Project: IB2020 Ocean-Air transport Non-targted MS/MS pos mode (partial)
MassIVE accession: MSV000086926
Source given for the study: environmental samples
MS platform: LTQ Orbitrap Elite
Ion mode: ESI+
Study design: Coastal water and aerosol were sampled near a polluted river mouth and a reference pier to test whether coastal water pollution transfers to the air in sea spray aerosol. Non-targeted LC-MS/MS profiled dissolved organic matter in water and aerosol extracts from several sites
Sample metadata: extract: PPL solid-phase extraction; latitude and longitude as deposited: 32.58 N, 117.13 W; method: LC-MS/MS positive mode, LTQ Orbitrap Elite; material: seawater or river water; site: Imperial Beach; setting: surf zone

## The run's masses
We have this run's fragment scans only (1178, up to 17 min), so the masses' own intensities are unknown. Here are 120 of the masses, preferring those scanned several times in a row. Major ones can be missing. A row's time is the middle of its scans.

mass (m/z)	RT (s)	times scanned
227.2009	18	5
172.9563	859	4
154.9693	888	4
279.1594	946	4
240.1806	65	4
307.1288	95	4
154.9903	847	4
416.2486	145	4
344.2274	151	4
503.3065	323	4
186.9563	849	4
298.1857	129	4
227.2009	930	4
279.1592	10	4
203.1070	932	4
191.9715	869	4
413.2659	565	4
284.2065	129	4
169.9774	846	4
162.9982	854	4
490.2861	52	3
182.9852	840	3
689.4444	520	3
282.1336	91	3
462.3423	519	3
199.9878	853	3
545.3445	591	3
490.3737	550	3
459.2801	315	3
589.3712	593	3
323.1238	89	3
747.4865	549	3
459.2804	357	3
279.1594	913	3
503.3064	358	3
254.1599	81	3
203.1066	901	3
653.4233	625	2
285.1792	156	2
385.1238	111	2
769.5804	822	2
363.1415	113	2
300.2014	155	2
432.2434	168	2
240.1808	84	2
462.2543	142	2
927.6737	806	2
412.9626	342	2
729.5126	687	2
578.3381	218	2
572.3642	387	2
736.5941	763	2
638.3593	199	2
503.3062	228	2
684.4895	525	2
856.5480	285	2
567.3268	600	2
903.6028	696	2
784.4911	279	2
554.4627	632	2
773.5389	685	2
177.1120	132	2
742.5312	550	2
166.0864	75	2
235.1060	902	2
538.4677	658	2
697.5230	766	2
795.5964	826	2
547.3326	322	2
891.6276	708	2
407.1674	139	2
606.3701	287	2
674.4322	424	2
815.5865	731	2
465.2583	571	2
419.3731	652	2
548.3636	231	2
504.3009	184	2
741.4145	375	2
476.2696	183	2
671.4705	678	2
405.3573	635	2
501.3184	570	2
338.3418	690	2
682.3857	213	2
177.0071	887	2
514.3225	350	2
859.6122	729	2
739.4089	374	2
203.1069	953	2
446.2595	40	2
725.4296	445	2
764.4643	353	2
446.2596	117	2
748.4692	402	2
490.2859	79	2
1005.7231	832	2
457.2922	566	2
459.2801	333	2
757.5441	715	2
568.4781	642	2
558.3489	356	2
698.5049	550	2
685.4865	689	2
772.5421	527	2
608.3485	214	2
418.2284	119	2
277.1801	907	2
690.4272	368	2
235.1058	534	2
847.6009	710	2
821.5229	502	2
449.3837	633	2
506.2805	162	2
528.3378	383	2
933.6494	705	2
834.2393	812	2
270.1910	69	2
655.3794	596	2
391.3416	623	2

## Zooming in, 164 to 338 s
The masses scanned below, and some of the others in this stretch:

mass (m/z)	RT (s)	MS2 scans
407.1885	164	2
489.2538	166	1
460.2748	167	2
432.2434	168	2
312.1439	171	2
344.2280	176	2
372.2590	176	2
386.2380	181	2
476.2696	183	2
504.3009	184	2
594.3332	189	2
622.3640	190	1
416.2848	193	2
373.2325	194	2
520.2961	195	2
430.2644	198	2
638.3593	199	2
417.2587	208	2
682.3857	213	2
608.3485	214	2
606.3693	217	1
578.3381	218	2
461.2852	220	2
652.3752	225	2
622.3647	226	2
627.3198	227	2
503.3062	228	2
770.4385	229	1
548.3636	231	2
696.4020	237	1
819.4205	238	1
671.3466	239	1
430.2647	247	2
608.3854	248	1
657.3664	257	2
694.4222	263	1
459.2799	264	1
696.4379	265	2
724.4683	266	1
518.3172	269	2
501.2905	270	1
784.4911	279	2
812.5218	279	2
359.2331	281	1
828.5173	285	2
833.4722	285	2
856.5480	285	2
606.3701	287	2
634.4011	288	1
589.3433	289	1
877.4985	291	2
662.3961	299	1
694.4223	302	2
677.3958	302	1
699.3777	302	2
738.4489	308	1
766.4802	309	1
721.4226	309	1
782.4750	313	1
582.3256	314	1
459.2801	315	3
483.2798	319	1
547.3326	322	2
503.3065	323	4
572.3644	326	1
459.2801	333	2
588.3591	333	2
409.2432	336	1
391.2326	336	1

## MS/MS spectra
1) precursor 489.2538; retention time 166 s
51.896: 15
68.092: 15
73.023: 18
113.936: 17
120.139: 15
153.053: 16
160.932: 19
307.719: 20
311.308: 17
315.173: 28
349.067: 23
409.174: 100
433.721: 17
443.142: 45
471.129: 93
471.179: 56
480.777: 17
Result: Ion formula C20H41O13+; adduct and structure open. Another ion of the same compound would help confirm this.

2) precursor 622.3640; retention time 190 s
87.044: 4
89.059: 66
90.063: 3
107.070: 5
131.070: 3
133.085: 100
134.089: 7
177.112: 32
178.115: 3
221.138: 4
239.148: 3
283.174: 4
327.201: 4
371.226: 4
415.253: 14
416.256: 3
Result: Ion C26H56NO15+, likely [M+NH4]+ of C26H52O15; structure open. Class: Organooxygen compounds.
Fragment ions:
  89.059 = C4H9O2+
  107.070 = C4H11O3+
  177.112 = C8H17O4+
  221.138 = C10H21O5+
  415.253 = C18H39O10+
Possible structures for C26H52O15 [M+NH4]+ (probability):
  CC1OC(OCCOCCOCCOCCOCCOCCOCCOCCOCCOCCO)C(O)C(O)C1O (in silico), p=0.10
  OCCOCCOCCOCCOCCOCCOCCOCCOCCOCCOC1CC(O)C(O)C(CO)O1 (in silico), p=0.03
  none of these, p=0.87

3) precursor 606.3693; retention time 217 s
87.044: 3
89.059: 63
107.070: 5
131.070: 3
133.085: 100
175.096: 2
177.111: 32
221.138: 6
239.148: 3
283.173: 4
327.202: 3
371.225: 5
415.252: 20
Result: Ion C26H56NO14+, likely [M+NH4]+ of C26H52O14; structure open. This scan alone may not settle the call.
Fragment ions:
  89.059 = C4H9O2+
  107.070 = C4H11O3+
  177.111 = C8H17O4+
  221.138 = C10H21O5+
  415.252 = C18H39O10+
Possible structures for C26H52O14 [M+NH4]+ (probability):
  COC(=O)CCOCCOCCOCCOCCOCCOCCOCCOCCOCCOCCOCCO, p=0.24
  OCCOCCOCCOCCOCCOCCOC=COCCOCCOCCOCCOCCOCCO (in silico), p=0.03
  none of these, p=0.73

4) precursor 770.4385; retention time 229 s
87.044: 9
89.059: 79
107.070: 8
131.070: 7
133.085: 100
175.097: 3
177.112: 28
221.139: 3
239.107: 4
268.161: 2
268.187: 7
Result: Fragments with one fitting formula: 131.070 C6H11O3+, 107.070 C4H11O3+, 89.059 C4H9O2+, 87.044 C4H7O2+. No formula scored well. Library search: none.

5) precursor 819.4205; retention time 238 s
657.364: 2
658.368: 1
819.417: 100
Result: Tentative composition C34H68NaO20+. Another ion of the same compound would help confirm this.
Fragment ions:
  657.364 = C28H58NaO15+
  819.417 = C34H68NaO20+ precursor

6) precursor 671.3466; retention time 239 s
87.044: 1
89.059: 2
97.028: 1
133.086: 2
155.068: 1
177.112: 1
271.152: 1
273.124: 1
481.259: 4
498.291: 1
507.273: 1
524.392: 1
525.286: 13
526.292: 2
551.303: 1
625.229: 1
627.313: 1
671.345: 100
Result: Losses from the precursor: C6H10O4 to 525.286. Fragments with one fitting formula: 89.059 C4H9O2+, 87.044 C4H7O2+. No formula scored well. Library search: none.

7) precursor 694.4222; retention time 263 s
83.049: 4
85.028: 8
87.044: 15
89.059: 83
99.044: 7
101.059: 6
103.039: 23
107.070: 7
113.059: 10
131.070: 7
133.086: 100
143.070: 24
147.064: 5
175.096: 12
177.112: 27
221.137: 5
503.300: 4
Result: Ion C30H64NO16+, likely [M+NH4]+ of C30H60O16; structure open.
Fragment ions:
  85.028 = C4H5O2+
  87.044 = C4H7O2+
  89.059 = C4H9O2+
  99.044 = C5H7O2+
  101.059 = C5H9O2+
  103.039 = C4H7O3+
  107.070 = C4H11O3+
  113.059 = C6H9O2+
  131.070 = C6H11O3+
  143.070 = C7H11O3+
  147.064 = C6H11O4+
  175.096 = C8H15O4+
  177.112 = C8H17O4+
  221.137 = C10H21O5+
Possible structures for C30H60O16 [M+NH4]+ (probability):
  CCOC(=O)COCCOCCOCCOCCOCCOCCOCCOCCOCCOCCOCCOCCOCCO (in silico), p=0.11
  COCCOCCOCCOCCOCCOCCOCCOCCOCCOCCOCCOCCOCCOCC(=O)OC, p=0.04
  none of these, p=0.85

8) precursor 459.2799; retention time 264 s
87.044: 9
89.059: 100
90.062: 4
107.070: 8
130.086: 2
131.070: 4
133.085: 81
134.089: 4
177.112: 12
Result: Tentatively decaethylene glycol, OCCOCCOCCOCCOCCOCCOCCOCCOCCOCCO (C20H42O11, [M+H]+). Class: Organooxygen compounds.
Fragment ions:
  87.044 = C4H7O2+
  89.059 = C4H9O2+
  107.070 = C4H11O3+
  177.112 = C8H17O4+
Possible structures for C20H42O11 [M+H]+ (probability):
  decaethylene glycol, OCCOCCOCCOCCOCCOCCOCCOCCOCCOCCO, p=0.70
  none of these, p=0.30

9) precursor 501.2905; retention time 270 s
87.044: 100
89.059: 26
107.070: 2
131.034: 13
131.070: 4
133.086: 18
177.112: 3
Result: Ion formula C22H45O12+; adduct and structure open.
Fragment ions:
  87.044 = C4H7O2+
  89.059 = C4H9O2+
  131.034 = C5H7O4+

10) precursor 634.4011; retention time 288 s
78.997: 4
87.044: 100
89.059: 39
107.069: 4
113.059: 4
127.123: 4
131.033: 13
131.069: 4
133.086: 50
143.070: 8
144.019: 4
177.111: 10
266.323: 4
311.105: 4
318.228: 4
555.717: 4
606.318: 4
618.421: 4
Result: Ion C28H60NO14+, likely [M+NH4]+ of C28H56O14; structure open. Class: Carboxylic acids and derivatives.
Fragment ions:
  87.044 = C4H7O2+
  89.059 = C4H9O2+
  107.069 = C4H11O3+
  131.033 = C5H7O4+
  131.069 = C6H11O3+
  143.070 = C7H11O3+
  177.111 = C8H17O4+
Possible structures for C28H56O14 [M+NH4]+ (probability):
  CCOCCOCCOCCOCCOCCOCCOCCOCCOCCOCCOCCOCCOC(C)=O, p=0.34
  CC(C)(C)OC(=O)COCCOCCOCCOCCOCCOCCOCCOCCOCCOCCOCCO, p=0.32
  none of these, p=0.34

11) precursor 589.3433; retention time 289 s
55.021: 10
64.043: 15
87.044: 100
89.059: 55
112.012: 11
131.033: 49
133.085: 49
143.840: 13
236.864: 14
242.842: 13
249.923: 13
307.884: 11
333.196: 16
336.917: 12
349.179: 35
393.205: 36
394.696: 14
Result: Tentative composition C26H53O14+.
Fragment ions:
  87.044 = C4H7O2+
  89.059 = C4H9O2+
  131.033 = C5H7O4+
Possible structures for C26H52O14 [M+H]+ (probability):
  COCCOCCOCCOCCOCCOCCOCCOCCOCCOCCOCCOCCC(=O)O, p=0.09
  COC(=O)CCOCCOCCOCCOCCOCCOCCOCCOCCOCCOCCOCCO, p=0.06
  CC(=O)OCCOCCOCCOCCOCCOCCOCCOCCOCCOCCOCCOCCO (in silico), p=0.04
  none of these, p=0.81

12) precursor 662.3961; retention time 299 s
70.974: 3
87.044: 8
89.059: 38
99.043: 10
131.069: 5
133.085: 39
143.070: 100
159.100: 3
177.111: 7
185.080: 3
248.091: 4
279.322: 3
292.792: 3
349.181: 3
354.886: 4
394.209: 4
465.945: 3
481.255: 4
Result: Ion C29H60NO15+, likely [M+NH4]+ of C29H56O15; structure open.
Fragment ions:
  87.044 = C4H7O2+
  89.059 = C4H9O2+
  99.043 = C5H7O2+
  131.069 = C6H11O3+
  143.070 = C7H11O3+
  177.111 = C8H17O4+
Possible structures for C29H56O15 [M+NH4]+ (probability):
  C=CC(=O)OCCOCCOCCOCCOCCOCCOCCOCCOCCOCCOCCOCCOCCO, p=0.19
  CC(=O)CCC(=O)OCCOCCOCCOCCOCCOCCOCCOCCOCCOCCOCCOCCO (in silico), p=0.10
  none of these, p=0.71

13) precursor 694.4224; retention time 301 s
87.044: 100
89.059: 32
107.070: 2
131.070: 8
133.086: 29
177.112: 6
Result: Ion C30H64NO16+, likely [M+NH4]+ of C30H60O16; structure open. Class: Organooxygen compounds.
Fragment ions:
  87.044 = C4H7O2+
  89.059 = C4H9O2+
  131.070 = C6H11O3+
  177.112 = C8H17O4+
Possible structures for C30H60O16 [M+NH4]+ (probability):
  CC(=O)OCCOCCOCCOCCOCCOCCOCCOCCOCCOCCOCCOCCOCCOCCO (in silico), p=0.18
  none of these, p=0.82

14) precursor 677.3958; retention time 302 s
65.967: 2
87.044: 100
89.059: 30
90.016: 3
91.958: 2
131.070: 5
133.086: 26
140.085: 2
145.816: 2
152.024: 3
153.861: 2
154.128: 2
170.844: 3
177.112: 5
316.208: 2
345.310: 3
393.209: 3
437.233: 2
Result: Appears at about the same time as scan 13, and the two masses fit one molecule, C30H60O16, as [M+NH4]+ there and [M+H]+ here. The ion is then C30H61O16+.
Fragment ions:
  87.044 = C4H7O2+
  89.059 = C4H9O2+
  131.070 = C6H11O3+

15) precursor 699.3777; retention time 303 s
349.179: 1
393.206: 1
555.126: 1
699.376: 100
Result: Appears at about the same time as scan 13, and together they fit one molecule, C30H60O16, as [M+NH4]+ there and [M+Na]+ here. So this ion is probably C30H60NaO16+.

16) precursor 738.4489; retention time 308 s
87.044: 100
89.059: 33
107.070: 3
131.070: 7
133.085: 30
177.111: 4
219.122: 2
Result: Ion C32H68NO17+, likely [M+NH4]+ of C32H64O17; structure open. Class: Organooxygen compounds.
Fragment ions:
  87.044 = C4H7O2+
  89.059 = C4H9O2+
  131.070 = C6H11O3+
  177.111 = C8H17O4+
Possible structures for C32H64O17 [M+NH4]+ (probability):
  CC(=O)OCCOCCOCCOCCOCCOCCOCCOCCOCCOCCOCCOCCOCCOCCOCCO, p=0.44
  none of these, p=0.56

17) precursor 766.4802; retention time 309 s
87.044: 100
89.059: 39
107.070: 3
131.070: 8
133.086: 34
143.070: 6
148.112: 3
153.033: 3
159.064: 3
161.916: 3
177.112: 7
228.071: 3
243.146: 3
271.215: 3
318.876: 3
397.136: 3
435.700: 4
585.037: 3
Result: Ion C34H72NO17+, likely [M+NH4]+ of C34H68O17; structure open.
Fragment ions:
  87.044 = C4H7O2+
  89.059 = C4H9O2+
  131.070 = C6H11O3+
  143.070 = C7H11O3+
  177.112 = C8H17O4+

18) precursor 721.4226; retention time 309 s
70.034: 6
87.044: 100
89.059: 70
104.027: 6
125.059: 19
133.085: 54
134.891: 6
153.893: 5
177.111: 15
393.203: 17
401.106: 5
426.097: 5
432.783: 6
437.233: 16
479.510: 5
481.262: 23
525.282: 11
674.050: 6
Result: Tentative composition C32H65O17+. Another ion of the same compound would help confirm this.
Fragment ions:
  87.044 = C4H7O2+
  89.059 = C4H9O2+
  125.059 = C7H9O2+
  177.111 = C8H17O4+
  393.203 = C25H29O4+

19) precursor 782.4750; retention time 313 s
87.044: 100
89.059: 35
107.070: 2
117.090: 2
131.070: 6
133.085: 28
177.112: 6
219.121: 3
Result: Tentative composition C34H72NO18+.
Fragment ions:
  87.044 = C4H7O2+
  89.059 = C4H9O2+
  131.070 = C6H11O3+
  177.112 = C8H17O4+
Possible structures (probability):
  CC(=O)OCCOCCOCCOCCOCCOCCOCCOCCOCCOCCOCCOCCOCCOCCOCCOCCO as [M+NH4]+, p=0.46
  NOCCOCCOCCOCCOCCOCCOCCOCCOCCOCCOCCOCCOCCOCCOCCOCCOCCO as [M+H]+, p=0.04
  none of these, p=0.50

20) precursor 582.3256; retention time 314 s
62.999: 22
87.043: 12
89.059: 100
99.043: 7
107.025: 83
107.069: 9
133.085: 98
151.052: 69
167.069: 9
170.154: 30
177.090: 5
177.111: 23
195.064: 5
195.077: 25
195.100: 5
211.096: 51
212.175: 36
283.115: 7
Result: Ion formula C24H53ClNO12+; adduct and structure open. Class: Organooxygen compounds.
Fragment ions:
  62.999 = C2H4Cl+
  87.043 = C4H7O2+
  89.059 = C4H9O2+
  99.043 = C5H7O2+
  107.025 = C4H8ClO+
  107.069 = C4H11O3+
  151.052 = C6H12ClO2+
  167.069 = C9H11O3+
  170.154 = C10H20NO+
  177.090 = C11H13O2+
  177.111 = C8H17O4+
  195.064 = C10H11O4+
  195.077 = C8H16ClO3+
  195.100 = C11H15O3+
  211.096 = C11H15O4+

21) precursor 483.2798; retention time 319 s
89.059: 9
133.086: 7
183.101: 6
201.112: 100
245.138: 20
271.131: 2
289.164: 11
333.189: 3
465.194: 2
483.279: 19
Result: Ion C22H43O11+, likely [M+H]+ of C22H42O11; structure open.
Fragment ions:
  89.059 = C4H9O2+
  183.101 = C10H15O3+
  201.112 = C10H17O4+
  245.138 = C12H21O5+
  289.164 = C14H25O6+
  483.279 = C22H43O11+ precursor

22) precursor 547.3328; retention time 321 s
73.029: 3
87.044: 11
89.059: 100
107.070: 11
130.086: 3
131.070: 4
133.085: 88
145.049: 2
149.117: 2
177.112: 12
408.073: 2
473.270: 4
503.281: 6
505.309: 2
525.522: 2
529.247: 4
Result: Likely dodecaethylene glycol, OCCOCCOCCOCCOCCOCCOCCOCCOCCOCCOCCOCCO (C24H50O13, [M+H]+).
Fragment ions:
  87.044 = C4H7O2+
  89.059 = C4H9O2+ (piece *CCOCCO)
  107.070 = C4H11O3+ (piece *OCCOCCO)
  177.112 = C8H17O4+ (piece *CCOCCOCCOCCO)
Possible structures for C24H50O13 [M+H]+ (probability):
  dodecaethylene glycol, OCCOCCOCCOCCOCCOCCOCCOCCOCCOCCOCCOCCO, p=0.82
  none of these, p=0.18

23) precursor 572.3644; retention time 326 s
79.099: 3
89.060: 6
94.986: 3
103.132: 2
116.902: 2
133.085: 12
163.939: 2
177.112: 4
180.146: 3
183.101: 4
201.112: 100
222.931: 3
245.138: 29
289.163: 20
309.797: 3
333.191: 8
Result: Ion C26H54NO12+, likely [M+NH4]+ of C26H50O12; structure open.
Fragment ions:
  89.060 = C4H9O2+
  177.112 = C8H17O4+
  201.112 = C10H17O4+
  245.138 = C12H21O5+
  289.163 = C14H25O6+

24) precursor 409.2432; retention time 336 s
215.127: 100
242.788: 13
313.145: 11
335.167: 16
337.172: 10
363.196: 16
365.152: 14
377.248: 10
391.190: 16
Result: Tentative composition C19H37O9+. Another ion of the same compound would help confirm this.

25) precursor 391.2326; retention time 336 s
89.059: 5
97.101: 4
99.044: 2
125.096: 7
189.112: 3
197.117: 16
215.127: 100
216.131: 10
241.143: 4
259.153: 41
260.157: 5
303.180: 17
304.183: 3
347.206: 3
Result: Ion C19H35O8+, likely [M+H]+ of C19H34O8; structure open.
Fragment ions:
  89.059 = C4H9O2+
  97.101 = C7H13+
  125.096 = C8H13O+
  197.117 = C11H17O3+
  215.127 = C11H19O4+
  241.143 = C13H21O4+
  259.153 = C13H23O5+
  303.180 = C15H27O6+
Possible structures for C19H34O8 [M+H]+ (probability):
  O=C1CCCCCCCC(=O)OCCOCCOCCOCCOCCO1 (in silico), p=0.19
  none of these, p=0.81

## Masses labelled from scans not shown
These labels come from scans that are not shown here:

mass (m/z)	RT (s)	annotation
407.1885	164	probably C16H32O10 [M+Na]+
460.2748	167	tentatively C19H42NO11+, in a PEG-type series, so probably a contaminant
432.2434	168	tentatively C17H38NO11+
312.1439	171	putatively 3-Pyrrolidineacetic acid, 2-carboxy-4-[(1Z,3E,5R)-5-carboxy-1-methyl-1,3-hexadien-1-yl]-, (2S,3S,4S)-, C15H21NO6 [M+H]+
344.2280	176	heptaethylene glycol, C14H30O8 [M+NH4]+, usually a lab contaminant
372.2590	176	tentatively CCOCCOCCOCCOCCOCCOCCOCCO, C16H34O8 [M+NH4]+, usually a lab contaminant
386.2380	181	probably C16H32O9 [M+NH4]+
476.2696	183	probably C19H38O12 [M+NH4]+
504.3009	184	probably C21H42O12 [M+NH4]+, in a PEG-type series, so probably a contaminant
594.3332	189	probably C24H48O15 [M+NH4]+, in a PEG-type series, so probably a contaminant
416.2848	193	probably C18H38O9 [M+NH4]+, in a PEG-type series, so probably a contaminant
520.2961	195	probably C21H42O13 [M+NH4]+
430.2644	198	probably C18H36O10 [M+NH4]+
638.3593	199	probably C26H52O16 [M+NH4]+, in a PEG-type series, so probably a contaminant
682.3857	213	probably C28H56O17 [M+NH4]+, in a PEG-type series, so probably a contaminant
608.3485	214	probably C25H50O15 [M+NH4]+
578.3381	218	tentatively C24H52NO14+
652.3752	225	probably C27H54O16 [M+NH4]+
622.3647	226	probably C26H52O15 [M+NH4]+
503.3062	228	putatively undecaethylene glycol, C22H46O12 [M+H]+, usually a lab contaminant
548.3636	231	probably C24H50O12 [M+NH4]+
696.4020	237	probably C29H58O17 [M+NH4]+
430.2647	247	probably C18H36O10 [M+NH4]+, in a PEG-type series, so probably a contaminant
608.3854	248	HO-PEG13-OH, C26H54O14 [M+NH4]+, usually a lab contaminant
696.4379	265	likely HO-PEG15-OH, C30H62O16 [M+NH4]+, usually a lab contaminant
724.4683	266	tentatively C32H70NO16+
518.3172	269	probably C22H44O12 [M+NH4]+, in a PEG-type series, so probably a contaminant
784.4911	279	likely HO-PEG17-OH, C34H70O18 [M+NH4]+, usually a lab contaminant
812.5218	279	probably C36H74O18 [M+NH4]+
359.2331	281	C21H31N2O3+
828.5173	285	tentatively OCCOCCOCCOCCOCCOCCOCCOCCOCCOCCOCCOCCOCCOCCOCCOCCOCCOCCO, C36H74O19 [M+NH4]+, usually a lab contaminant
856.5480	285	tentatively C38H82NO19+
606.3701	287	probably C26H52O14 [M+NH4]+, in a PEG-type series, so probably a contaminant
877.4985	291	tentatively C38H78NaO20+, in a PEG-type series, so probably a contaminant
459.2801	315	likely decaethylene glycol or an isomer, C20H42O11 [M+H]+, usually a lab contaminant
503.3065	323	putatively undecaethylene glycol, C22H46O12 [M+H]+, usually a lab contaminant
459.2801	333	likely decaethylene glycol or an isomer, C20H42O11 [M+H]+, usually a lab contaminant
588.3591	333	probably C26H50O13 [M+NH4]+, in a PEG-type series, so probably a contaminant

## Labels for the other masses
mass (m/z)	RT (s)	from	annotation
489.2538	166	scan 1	probably C20H41O13+
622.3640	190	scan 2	probably C26H52O15 [M+NH4]+
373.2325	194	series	likely an ethoxylated polymer, one of a series 44.026 Da apart in neutral mass
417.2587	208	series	likely an ethoxylated polymer, one of a series 44.026 Da apart in neutral mass
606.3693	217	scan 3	probably C26H52O14 [M+NH4]+
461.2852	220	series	likely an ethoxylated polymer, one of a series 44.026 Da apart in neutral mass
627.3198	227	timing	probably [M+Na]+ of the molecule that gives 622.3647 (C26H52O15)
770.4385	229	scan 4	unassigned
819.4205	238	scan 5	tentatively C34H68NaO20+
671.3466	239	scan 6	unassigned
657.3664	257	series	likely an ethoxylated polymer, one of a series 44.026 Da apart in neutral mass
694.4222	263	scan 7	probably C30H60O16 [M+NH4]+, in a PEG-type series, so probably a contaminant
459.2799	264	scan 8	tentatively decaethylene glycol, C20H42O11 [M+H]+, usually a lab contaminant
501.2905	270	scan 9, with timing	probably [M+H]+ of the molecule that gives 518.3172 (C22H44O12), in a PEG-type series, so probably a contaminant
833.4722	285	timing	probably [M+Na]+ of the molecule that gives 828.5173 (C36H74O19), usually a lab contaminant
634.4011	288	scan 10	probably C28H56O14 [M+NH4]+
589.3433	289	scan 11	tentatively C26H53O14+
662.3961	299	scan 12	probably C29H56O15 [M+NH4]+
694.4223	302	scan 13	probably C30H60O16 [M+NH4]+, in a PEG-type series, so probably a contaminant
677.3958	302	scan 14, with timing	probably [M+H]+ of the molecule that gives 694.4223 (C30H60O16), in a PEG-type series, so probably a contaminant
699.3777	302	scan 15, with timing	probably [M+Na]+ of the molecule that gives 694.4223 (C30H60O16), in a PEG-type series, so probably a contaminant
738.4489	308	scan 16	probably C32H64O17 [M+NH4]+, in a PEG-type series, so probably a contaminant
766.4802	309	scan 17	probably C34H68O17 [M+NH4]+
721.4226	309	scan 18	tentatively C32H65O17+
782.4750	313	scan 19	tentatively C34H72NO18+, in a PEG-type series, so probably a contaminant
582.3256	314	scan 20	C24H53ClNO12+
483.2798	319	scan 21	probably C22H42O11 [M+H]+
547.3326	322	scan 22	likely dodecaethylene glycol, C24H50O13 [M+H]+, usually a lab contaminant
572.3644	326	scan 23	probably C26H50O12 [M+NH4]+
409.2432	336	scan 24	tentatively C19H37O9+
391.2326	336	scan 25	probably C19H34O8 [M+H]+

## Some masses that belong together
- At 226 s, 2 masses probably come from one molecule, C26H52O15: 622.3647 [M+NH4]+ and 627.3198 [M+Na]+.
- At 269 s, 2 masses probably come from one molecule, C22H44O12, in a PEG-type series, so probably a contaminant: 518.3172 [M+NH4]+ and 501.2905 [M+H]+.
- At 285 s, 2 masses probably come from one molecule, tentatively OCCOCCOCCOCCOCCOCCOCCOCCOCCOCCOCCOCCOCCOCCOCCOCCOCCOCCO (C36H74O19), usually a lab contaminant: 828.5173 [M+NH4]+ and 833.4722 [M+Na]+.
- At 302 s, 3 masses probably come from one molecule, C30H60O16, in a PEG-type series, so probably a contaminant: 694.4223 [M+NH4]+, 677.3958 [M+H]+ and 699.3777 [M+Na]+.